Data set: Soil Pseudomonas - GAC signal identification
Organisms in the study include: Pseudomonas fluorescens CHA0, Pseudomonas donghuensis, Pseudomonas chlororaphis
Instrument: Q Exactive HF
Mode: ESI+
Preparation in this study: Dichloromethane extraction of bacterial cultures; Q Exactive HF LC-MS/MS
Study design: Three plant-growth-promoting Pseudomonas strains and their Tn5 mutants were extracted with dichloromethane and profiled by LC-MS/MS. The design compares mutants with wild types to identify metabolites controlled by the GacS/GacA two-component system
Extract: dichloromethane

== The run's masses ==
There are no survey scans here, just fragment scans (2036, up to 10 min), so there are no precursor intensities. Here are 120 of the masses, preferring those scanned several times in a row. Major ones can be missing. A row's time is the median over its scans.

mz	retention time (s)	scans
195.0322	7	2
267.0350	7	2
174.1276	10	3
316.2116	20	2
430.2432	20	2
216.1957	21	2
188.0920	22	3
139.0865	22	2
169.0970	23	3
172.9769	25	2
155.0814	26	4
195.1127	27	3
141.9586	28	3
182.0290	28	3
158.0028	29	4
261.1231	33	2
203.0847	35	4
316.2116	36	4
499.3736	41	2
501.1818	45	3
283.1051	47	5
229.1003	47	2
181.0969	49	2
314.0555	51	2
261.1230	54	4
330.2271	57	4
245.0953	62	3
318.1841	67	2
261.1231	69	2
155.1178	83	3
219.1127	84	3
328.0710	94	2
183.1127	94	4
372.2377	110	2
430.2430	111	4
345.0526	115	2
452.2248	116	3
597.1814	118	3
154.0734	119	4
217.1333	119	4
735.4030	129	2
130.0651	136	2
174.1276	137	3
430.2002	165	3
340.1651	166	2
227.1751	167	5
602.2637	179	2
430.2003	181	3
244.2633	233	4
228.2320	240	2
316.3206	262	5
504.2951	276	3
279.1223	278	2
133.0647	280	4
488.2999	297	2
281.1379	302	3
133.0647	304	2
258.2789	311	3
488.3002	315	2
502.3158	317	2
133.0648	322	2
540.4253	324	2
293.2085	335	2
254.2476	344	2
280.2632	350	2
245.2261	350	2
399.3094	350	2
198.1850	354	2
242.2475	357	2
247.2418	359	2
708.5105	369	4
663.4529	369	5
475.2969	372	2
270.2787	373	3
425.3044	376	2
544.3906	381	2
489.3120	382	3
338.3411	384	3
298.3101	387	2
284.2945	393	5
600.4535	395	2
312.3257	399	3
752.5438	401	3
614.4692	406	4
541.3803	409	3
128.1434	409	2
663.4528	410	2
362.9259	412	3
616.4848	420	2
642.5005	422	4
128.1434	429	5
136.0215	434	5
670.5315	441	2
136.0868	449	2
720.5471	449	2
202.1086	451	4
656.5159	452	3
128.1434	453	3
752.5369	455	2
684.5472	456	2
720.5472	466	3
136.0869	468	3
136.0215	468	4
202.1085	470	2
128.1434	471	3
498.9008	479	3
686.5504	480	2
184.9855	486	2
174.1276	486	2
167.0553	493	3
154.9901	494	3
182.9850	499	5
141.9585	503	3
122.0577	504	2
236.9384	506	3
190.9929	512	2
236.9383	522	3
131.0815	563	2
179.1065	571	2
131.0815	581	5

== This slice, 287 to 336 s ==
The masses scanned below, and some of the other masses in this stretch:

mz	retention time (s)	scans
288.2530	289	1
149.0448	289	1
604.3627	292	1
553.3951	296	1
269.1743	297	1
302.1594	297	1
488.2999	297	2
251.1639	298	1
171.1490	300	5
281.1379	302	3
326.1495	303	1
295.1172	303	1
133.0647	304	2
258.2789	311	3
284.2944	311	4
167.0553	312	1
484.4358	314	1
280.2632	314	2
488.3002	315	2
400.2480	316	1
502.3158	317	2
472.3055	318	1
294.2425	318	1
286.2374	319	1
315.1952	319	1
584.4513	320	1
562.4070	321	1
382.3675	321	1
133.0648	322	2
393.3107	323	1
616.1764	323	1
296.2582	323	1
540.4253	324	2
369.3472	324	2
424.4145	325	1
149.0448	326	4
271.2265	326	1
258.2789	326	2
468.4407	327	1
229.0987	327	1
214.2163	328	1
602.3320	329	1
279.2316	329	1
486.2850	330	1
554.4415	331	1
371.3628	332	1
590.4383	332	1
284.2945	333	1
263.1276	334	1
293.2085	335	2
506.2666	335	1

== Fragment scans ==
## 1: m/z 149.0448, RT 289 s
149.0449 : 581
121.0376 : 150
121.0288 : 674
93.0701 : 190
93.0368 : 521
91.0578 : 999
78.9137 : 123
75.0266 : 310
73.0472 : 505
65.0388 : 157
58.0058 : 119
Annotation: No formula scored well. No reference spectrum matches.

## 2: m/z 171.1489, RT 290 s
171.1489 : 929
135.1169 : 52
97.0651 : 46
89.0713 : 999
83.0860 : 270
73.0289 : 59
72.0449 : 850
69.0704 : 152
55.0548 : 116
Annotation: Tentatively 3-Cyclohexyl-1,1-dimethylurea, CN(C)C(=O)NC1CCCCC1 (C9H18N2O, [M+H]+). Estimated probability 0.51.
Peak formulas, by exact mass: m/z 55.0548 C4H7+ (C5H12N2O lost) | m/z 69.0704 C5H9+ (C4H10N2O lost) | m/z 72.0449 C3H6NO+ (C6H13N lost) | m/z 83.0860 C6H11+ (C3H8N2O lost) | m/z 89.0713 C3H9N2O+ (C6H10 lost) | m/z 97.0651 C6H9O+ (C3H10N2 lost) | m/z 171.1489 C9H19N2O+ precursor
Candidates for C9H18N2O [M+H]+, with the chance of each: 3-Cyclohexyl-1,1-dimethylurea, CN(C)C(=O)NC1CCCCC1 0.51 | something else 0.49

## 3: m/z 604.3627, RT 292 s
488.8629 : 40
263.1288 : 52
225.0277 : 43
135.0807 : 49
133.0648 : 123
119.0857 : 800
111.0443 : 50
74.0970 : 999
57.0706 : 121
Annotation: Ranked ion formulas (unconfirmed): C37H50NO6+ 0.67. Assuming C37H50NO6+: assigned product ions: 263.1288 C15H19O4+, 135.0807 C9H11O+, 133.0648 C9H9O+, 119.0857 C9H11+, 111.0443 C6H7O2+, 74.0970 C4H12N+, 57.0706 C4H9+. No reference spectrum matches.

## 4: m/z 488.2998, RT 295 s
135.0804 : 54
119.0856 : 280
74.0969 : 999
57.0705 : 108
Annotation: Ranked ion formulas (unconfirmed): C28H42NO6+ 0.70. Assuming C28H42NO6+: fragment formulas: 135.0804 C9H11O+, 119.0856 C9H11+, 74.0969 C4H12N+, 57.0705 C4H9+. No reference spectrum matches.

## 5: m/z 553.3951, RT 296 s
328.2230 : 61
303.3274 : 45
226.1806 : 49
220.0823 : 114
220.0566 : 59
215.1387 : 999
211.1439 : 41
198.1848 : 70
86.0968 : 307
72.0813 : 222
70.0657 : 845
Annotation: Likely formula C29H52N4O6 ([M+H]+, ion C29H53N4O6+). Estimated probability 0.88.
Peak formulas, by exact mass: m/z 70.0657 C4H8N+ | m/z 72.0813 C4H10N+ | m/z 86.0968 C5H12N+ | m/z 198.1848 C12H24NO+ | m/z 211.1439 C11H19N2O2+ | m/z 215.1387 C10H19N2O3+ | m/z 220.0566 C6H10N3O6+ | m/z 220.0823 C8H14NO6+ | m/z 226.1806 C13H24NO2+ | m/z 328.2230 C16H30N3O4+

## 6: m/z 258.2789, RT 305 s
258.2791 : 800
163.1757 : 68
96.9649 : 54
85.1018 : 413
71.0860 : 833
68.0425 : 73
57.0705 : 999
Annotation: Ion formula C16H36NO+; adduct and structure open. Estimated probability 1.00.
Peak formulas, by exact mass: m/z 57.0705 C4H9+ | m/z 71.0860 C5H11+ (C11H25NO lost) | m/z 85.1018 C6H13+ (C10H23NO lost) | m/z 258.2791 C16H36NO+ precursor

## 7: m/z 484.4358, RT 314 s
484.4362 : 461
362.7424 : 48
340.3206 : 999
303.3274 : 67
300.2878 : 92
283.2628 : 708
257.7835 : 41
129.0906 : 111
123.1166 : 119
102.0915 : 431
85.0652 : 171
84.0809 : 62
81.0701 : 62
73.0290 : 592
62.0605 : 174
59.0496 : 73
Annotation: Tentative composition C29H58NO4+. Estimated probability 0.88.
Peak formulas, by exact mass: m/z 59.0496 C3H7O+ | m/z 62.0605 C2H8NO+ | m/z 73.0290 C3H5O2+ | m/z 81.0701 C6H9+ | m/z 84.0809 C5H10N+ | m/z 85.0652 C5H9O+ | m/z 102.0915 C5H12NO+ | m/z 123.1166 C9H15+ | m/z 129.0906 C7H13O2+ | m/z 283.2628 C18H35O2+ | m/z 340.3206 C21H42NO2+ (C8H16O2 lost) | m/z 484.4362 C29H58NO4+ precursor

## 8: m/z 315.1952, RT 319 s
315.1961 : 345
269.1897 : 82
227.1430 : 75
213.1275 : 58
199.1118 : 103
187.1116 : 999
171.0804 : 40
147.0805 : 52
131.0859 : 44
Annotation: 1,4a-dimethyl-9-oxo-7-propan-2-yl-3,4,10,10a-tetrahydro-2H-phenanthrene-1-carboxylic acid, C20H26O3, [M+H]+, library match (level 2). SMILES CC(C)c1ccc2c(c1)C(=O)CC1C(C)(C(=O)O)CCCC21C.
Peak formulas, by exact mass: m/z 131.0859 C10H11+ (C10H16O3 lost) | m/z 147.0805 C10H11O+ (C10H16O2 lost) | m/z 171.0804 C12H11O+ (C8H16O2 lost) | m/z 187.1116 C13H15O+ (C7H12O2 lost) | m/z 199.1118 C14H15O+ (C6H12O2 lost) | m/z 213.1275 C15H17O+ (C5H10O2 lost) | m/z 227.1430 C16H19O+ (C4H8O2 lost) | m/z 269.1897 C19H25O+ (CH2O2 lost) | m/z 315.1961 C20H27O3+ precursor

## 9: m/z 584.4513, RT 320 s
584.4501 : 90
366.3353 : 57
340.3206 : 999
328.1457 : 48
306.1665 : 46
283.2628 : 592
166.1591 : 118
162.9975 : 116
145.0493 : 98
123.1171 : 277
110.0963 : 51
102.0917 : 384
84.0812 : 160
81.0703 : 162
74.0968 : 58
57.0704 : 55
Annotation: Likely formula C33H61NO7 ([M+H]+, ion C33H62NO7+). Estimated probability 0.90. Class: Fatty Acyls.
Peak formulas, by exact mass: m/z 57.0704 C4H9+ | m/z 74.0968 C4H12N+ | m/z 81.0703 C6H9+ | m/z 84.0812 C5H10N+ | m/z 102.0917 C5H12NO+ | m/z 110.0963 C7H12N+ | m/z 123.1171 C9H15+ | m/z 145.0493 C6H9O4+ | m/z 166.1591 C11H20N+ | m/z 283.2628 C18H35O2+ | m/z 340.3206 C21H42NO2+ | m/z 584.4501 C33H62NO7+ precursor
Candidates for C33H61NO7 [M+H]+, with the chance of each: CCCCCCCCCCCCCCCC(=O)OCCN1C(C)(C)CC(OC(=O)CCC(=O)OCCO)CC1(C)C (in silico) 0.19 | something else 0.81

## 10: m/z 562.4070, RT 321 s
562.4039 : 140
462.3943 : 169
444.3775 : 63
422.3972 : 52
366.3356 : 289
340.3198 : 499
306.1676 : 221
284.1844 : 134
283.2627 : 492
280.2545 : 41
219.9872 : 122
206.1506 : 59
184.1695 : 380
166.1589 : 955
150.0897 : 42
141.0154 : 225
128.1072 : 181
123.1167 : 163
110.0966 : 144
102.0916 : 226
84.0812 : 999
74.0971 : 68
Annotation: Likely formula C31H57NO6 ([M+Na]+, ion C31H57NNaO6+). Estimated probability 0.96. Class: Fatty Acyls.
Peak formulas, by exact mass: m/z 74.0971 C4H12N+ | m/z 84.0812 C5H10N+ | m/z 102.0916 C5H12NO+ | m/z 110.0966 C7H12N+ | m/z 123.1167 C9H15+ | m/z 128.1072 C7H14NO+ | m/z 141.0154 C4H6NaO4+ | m/z 150.0897 C7H13NNaO+ | m/z 166.1589 C11H20N+ | m/z 184.1695 C11H22NO+ | m/z 283.2627 C18H35O2+ | m/z 284.1844 C13H27NNaO4+ | m/z 306.1676 C15H25NNaO4+ | m/z 366.3356 C21H45NNaO2+ (C10H12O4 lost) | m/z 422.3972 C25H53NNaO2+ (C6H4O4 lost) | m/z 462.3943 C29H52NO3+ (C2H5NaO3 lost) | m/z 562.4039 C31H57NNaO6+ precursor
Candidates for C31H57NO6 [M+Na]+, with the chance of each: CCCCCCCCCCCCCCCC(=O)OCCN1C(C)(C)CC(OC(=O)CCC(=O)O)CC1(C)C (in silico) 0.19 | something else 0.81

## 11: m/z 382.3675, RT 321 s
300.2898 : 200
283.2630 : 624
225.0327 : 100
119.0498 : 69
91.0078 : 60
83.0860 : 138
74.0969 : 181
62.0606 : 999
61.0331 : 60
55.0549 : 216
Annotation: Lipid: NAE 22:1 (C24H47NO2, [M+H]+).
Peak formulas, by exact mass: m/z 55.0549 C4H7+ | m/z 62.0606 C2H8NO+ | m/z 74.0969 C4H12N+ | m/z 83.0860 C6H11+ | m/z 283.2630 C18H35O2+ (C6H13N lost) | m/z 300.2898 C18H38NO2+ (C6H10 lost)

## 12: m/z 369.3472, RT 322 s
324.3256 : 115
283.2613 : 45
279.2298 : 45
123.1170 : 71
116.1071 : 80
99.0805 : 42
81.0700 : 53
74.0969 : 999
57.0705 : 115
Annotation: Tentative composition C22H45N2O2+. Estimated probability 0.85.
Peak formulas, by exact mass: m/z 57.0705 C4H9+ | m/z 74.0969 C4H12N+ | m/z 81.0700 C6H9+ | m/z 99.0805 C6H11O+ | m/z 116.1071 C6H14NO+ | m/z 123.1170 C9H15+

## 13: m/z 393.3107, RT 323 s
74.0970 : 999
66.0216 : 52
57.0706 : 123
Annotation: Tentative composition C23H41N2O3+. Estimated probability 0.81.
Peak formulas, by exact mass: m/z 57.0706 C4H9+ | m/z 74.0970 C4H12N+
Candidates for C23H40N2O3 [M+H]+, with the chance of each: CCN(CC)C(=O)C(C)C1CCC2(C)CCC(NC(=O)C3CC3)C(C)C2C1O 0.12 | something else 0.88

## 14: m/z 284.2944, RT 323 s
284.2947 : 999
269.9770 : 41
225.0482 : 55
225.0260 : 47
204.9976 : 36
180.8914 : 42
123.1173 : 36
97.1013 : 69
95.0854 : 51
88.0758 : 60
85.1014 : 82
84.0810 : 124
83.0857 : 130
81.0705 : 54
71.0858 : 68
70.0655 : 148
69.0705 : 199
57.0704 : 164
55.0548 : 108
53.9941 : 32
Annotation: Likely formula C18H37NO ([M+H]+, ion C18H38NO+). Estimated probability 0.87.
Peak formulas, by exact mass: m/z 55.0548 C4H7+ | m/z 57.0704 C4H9+ | m/z 69.0705 C5H9+ | m/z 70.0655 C4H8N+ | m/z 71.0858 C5H11+ | m/z 81.0705 C6H9+ | m/z 83.0857 C6H11+ | m/z 84.0810 C5H10N+ | m/z 85.1014 C6H13+ (C12H25NO lost) | m/z 88.0758 C4H10NO+ (C14H28 lost) | m/z 95.0854 C7H11+ | m/z 97.1013 C7H13+ (C11H25NO lost) | m/z 123.1173 C9H15+ | m/z 284.2947 C18H38NO+ precursor
Candidates for C18H37NO [M+H]+, with the chance of each: N-octadecylidenehydroxylamine, CCCCCCCCCCCCCCCCCC=NO 0.18 | something else 0.82

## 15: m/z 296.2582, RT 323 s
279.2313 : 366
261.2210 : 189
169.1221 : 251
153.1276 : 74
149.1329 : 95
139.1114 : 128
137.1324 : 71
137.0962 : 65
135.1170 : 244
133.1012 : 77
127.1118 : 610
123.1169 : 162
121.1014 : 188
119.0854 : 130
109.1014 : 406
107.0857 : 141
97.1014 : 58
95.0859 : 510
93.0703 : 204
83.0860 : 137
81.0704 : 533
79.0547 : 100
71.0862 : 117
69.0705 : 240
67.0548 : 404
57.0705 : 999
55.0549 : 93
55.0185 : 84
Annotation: Ion formula C18H34NO2+; adduct and structure open. Estimated probability 0.99.
Peak formulas, by exact mass: m/z 55.0185 C3H3O+ | m/z 55.0549 C4H7+ | m/z 57.0705 C4H9+ | m/z 67.0548 C5H7+ | m/z 69.0705 C5H9+ | m/z 71.0862 C5H11+ | m/z 79.0547 C6H7+ | m/z 81.0704 C6H9+ | m/z 83.0860 C6H11+ | m/z 93.0703 C7H9+ | m/z 95.0859 C7H11+ | m/z 97.1014 C7H13+ (C11H21NO2 lost) | m/z 107.0857 C8H11+ (C10H23NO2 lost) | m/z 109.1014 C8H13+ (C10H21NO2 lost) | m/z 119.0854 C9H11+ | m/z 121.1014 C9H13+ (C9H21NO2 lost) | m/z 123.1169 C9H15+ (C9H19NO2 lost) | m/z 127.1118 C8H15O+ (C10H19NO lost) | m/z 133.1012 C10H13+ | m/z 135.1170 C10H15+ (C8H19NO2 lost) | m/z 137.0962 C9H13O+ (C9H21NO lost) | m/z 137.1324 C10H17+ (C8H17NO2 lost) | m/z 139.1114 C9H15O+ (C9H19NO lost) | m/z 149.1329 C11H17+ (C7H17NO2 lost) | m/z 153.1276 C10H17O+ (C8H17NO lost) | m/z 169.1221 C10H17O2+ (C8H17N lost) | m/z 261.2210 C18H29O+ (H2O + NH3 lost) | m/z 279.2313 C18H31O2+ (NH3 lost)

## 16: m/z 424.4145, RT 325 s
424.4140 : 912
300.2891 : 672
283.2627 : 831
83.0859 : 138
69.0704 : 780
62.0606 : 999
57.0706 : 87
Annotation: Likely formula C27H53NO2 ([M+H]+, ion C27H54NO2+). Estimated probability 0.95. Class: Fatty Acyls.
Peak formulas, by exact mass: m/z 57.0706 C4H9+ | m/z 62.0606 C2H8NO+ | m/z 69.0704 C5H9+ | m/z 83.0859 C6H11+ | m/z 283.2627 C18H35O2+ (C9H19N lost) | m/z 424.4140 C27H54NO2+ precursor
Candidates for C27H53NO2 [M+H]+, with the chance of each: CCCCCCCCCCCCCCCC(=O)OCCN1C(C)(C)CCCC1(C)C (in silico) 0.19 | something else 0.81

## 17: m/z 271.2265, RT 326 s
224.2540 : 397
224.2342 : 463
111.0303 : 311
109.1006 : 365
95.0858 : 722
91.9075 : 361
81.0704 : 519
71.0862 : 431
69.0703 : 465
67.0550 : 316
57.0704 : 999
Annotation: Likely formula C16H30O3 ([M+H]+, ion C16H31O3+). Estimated probability 0.93.
Peak formulas, by exact mass: m/z 57.0704 C4H9+ | m/z 67.0550 C5H7+ | m/z 69.0703 C5H9+ | m/z 71.0862 C5H11+ | m/z 81.0704 C6H9+ (C10H22O3 lost) | m/z 95.0858 C7H11+ (C9H20O3 lost) | m/z 109.1006 C8H13+ (C8H18O3 lost)
Candidates for C16H30O3 [M+H]+, with the chance of each: methyl 4-oxopentadecanoate, CCCCCCCCCCCC(=O)CCC(=O)OC 0.09 | methyl 3-oxopentadecanoate, CCCCCCCCCCCCC(=O)CC(=O)OC 0.04 | something else 0.87

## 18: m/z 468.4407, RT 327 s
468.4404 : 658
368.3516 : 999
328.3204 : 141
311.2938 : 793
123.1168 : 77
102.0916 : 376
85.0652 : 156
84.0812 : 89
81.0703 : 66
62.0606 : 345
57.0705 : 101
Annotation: Ion formula C29H58NO3+; adduct and structure open.

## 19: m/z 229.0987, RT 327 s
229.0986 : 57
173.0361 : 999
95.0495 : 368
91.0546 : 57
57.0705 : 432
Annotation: Likely formula C11H17O3P ([M+H]+, ion C11H18O3P+). Estimated probability 0.84. Class: Benzene and substituted derivatives.
Peak formulas, by exact mass: m/z 57.0705 C4H9+ (C7H9O3P lost) | m/z 91.0546 C7H7+ (C4H11O3P lost) | m/z 173.0361 C7H10O3P+ (C4H8 lost) | m/z 229.0986 C11H18O3P+ precursor
Candidates for C11H17O3P [M+H]+, with the chance of each: (4-tert-butylphenoxy)-methylphosphinic acid, CC(C)(C)c1ccc(OP(C)(=O)O)cc1 0.10 | [butoxy(methyl)phosphoryl]oxybenzene, CCCCOP(C)(=O)Oc1ccccc1 0.05 | something else 0.85

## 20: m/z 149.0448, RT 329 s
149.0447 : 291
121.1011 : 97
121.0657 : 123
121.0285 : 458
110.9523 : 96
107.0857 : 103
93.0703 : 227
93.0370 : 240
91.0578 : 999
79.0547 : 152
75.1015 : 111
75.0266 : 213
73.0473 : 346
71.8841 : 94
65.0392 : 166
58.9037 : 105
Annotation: Small ions: 79.0547 C6H7+. No formula scored well. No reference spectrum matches.

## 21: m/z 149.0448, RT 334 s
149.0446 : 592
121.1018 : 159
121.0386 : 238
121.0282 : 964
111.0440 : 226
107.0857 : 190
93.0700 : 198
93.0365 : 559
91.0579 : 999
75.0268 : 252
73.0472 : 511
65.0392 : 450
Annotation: Small ions: 111.0440 C6H7O2+. No formula scored well. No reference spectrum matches.

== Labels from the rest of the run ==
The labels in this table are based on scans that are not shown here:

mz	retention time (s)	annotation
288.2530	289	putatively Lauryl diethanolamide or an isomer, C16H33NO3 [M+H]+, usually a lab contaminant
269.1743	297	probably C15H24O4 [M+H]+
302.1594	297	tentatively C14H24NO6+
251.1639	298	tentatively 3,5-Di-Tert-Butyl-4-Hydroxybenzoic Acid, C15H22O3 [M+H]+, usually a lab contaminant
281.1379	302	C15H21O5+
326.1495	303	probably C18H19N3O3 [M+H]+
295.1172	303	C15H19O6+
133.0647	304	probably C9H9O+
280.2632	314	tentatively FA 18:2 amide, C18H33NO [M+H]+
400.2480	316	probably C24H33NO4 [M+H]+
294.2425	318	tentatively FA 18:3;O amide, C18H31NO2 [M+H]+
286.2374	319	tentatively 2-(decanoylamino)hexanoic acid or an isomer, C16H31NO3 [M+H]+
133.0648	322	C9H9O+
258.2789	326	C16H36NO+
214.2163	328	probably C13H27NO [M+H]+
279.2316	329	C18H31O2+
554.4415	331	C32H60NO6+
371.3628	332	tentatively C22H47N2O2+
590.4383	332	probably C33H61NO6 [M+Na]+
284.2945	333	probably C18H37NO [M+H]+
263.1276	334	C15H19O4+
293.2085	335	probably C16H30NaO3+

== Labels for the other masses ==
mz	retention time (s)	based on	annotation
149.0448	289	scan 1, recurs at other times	not assigned (perhaps background, or a peak's tail)
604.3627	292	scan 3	not assigned
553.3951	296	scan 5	probably C29H52N4O6 [M+H]+
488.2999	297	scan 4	not assigned
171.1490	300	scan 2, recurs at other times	tentatively 3-Cyclohexyl-1,1-dimethylurea, C9H18N2O [M+H]+ (perhaps background, or a peak's tail)
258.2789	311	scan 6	C16H36NO+
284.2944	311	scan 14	probably C18H37NO [M+H]+
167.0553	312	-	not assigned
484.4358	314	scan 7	tentatively C29H58NO4+
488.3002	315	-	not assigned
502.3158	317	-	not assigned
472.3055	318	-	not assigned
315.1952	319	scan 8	putatively 1,4a-dimethyl-9-oxo-7-propan-2-yl-3,4,10,10a-tetrahydro-2H-phenanthrene-1-carboxylic acid, C20H26O3 [M+H]+
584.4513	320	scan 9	probably C33H61NO7 [M+H]+
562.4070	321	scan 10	probably C31H57NO6 [M+Na]+
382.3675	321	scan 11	NAE 22:1, C24H47NO2 [M+H]+
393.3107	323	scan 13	tentatively C23H41N2O3+
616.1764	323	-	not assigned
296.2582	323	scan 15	C18H34NO2+
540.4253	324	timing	probably [M+H]+ of the molecule that gives 562.4070 (C31H57NO6)
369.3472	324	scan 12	tentatively C22H45N2O2+
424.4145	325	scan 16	probably C27H53NO2 [M+H]+
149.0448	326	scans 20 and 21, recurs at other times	not assigned (perhaps background, or a peak's tail)
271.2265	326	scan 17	probably C16H30O3 [M+H]+
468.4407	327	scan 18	probably C29H58NO3+
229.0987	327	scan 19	probably C11H17O3P [M+H]+
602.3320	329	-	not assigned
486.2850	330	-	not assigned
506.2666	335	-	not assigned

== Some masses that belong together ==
- At 321 s, 2 masses probably come from one molecule, C31H57NO6: 562.4070 [M+Na]+ and 540.4253 [M+H]+.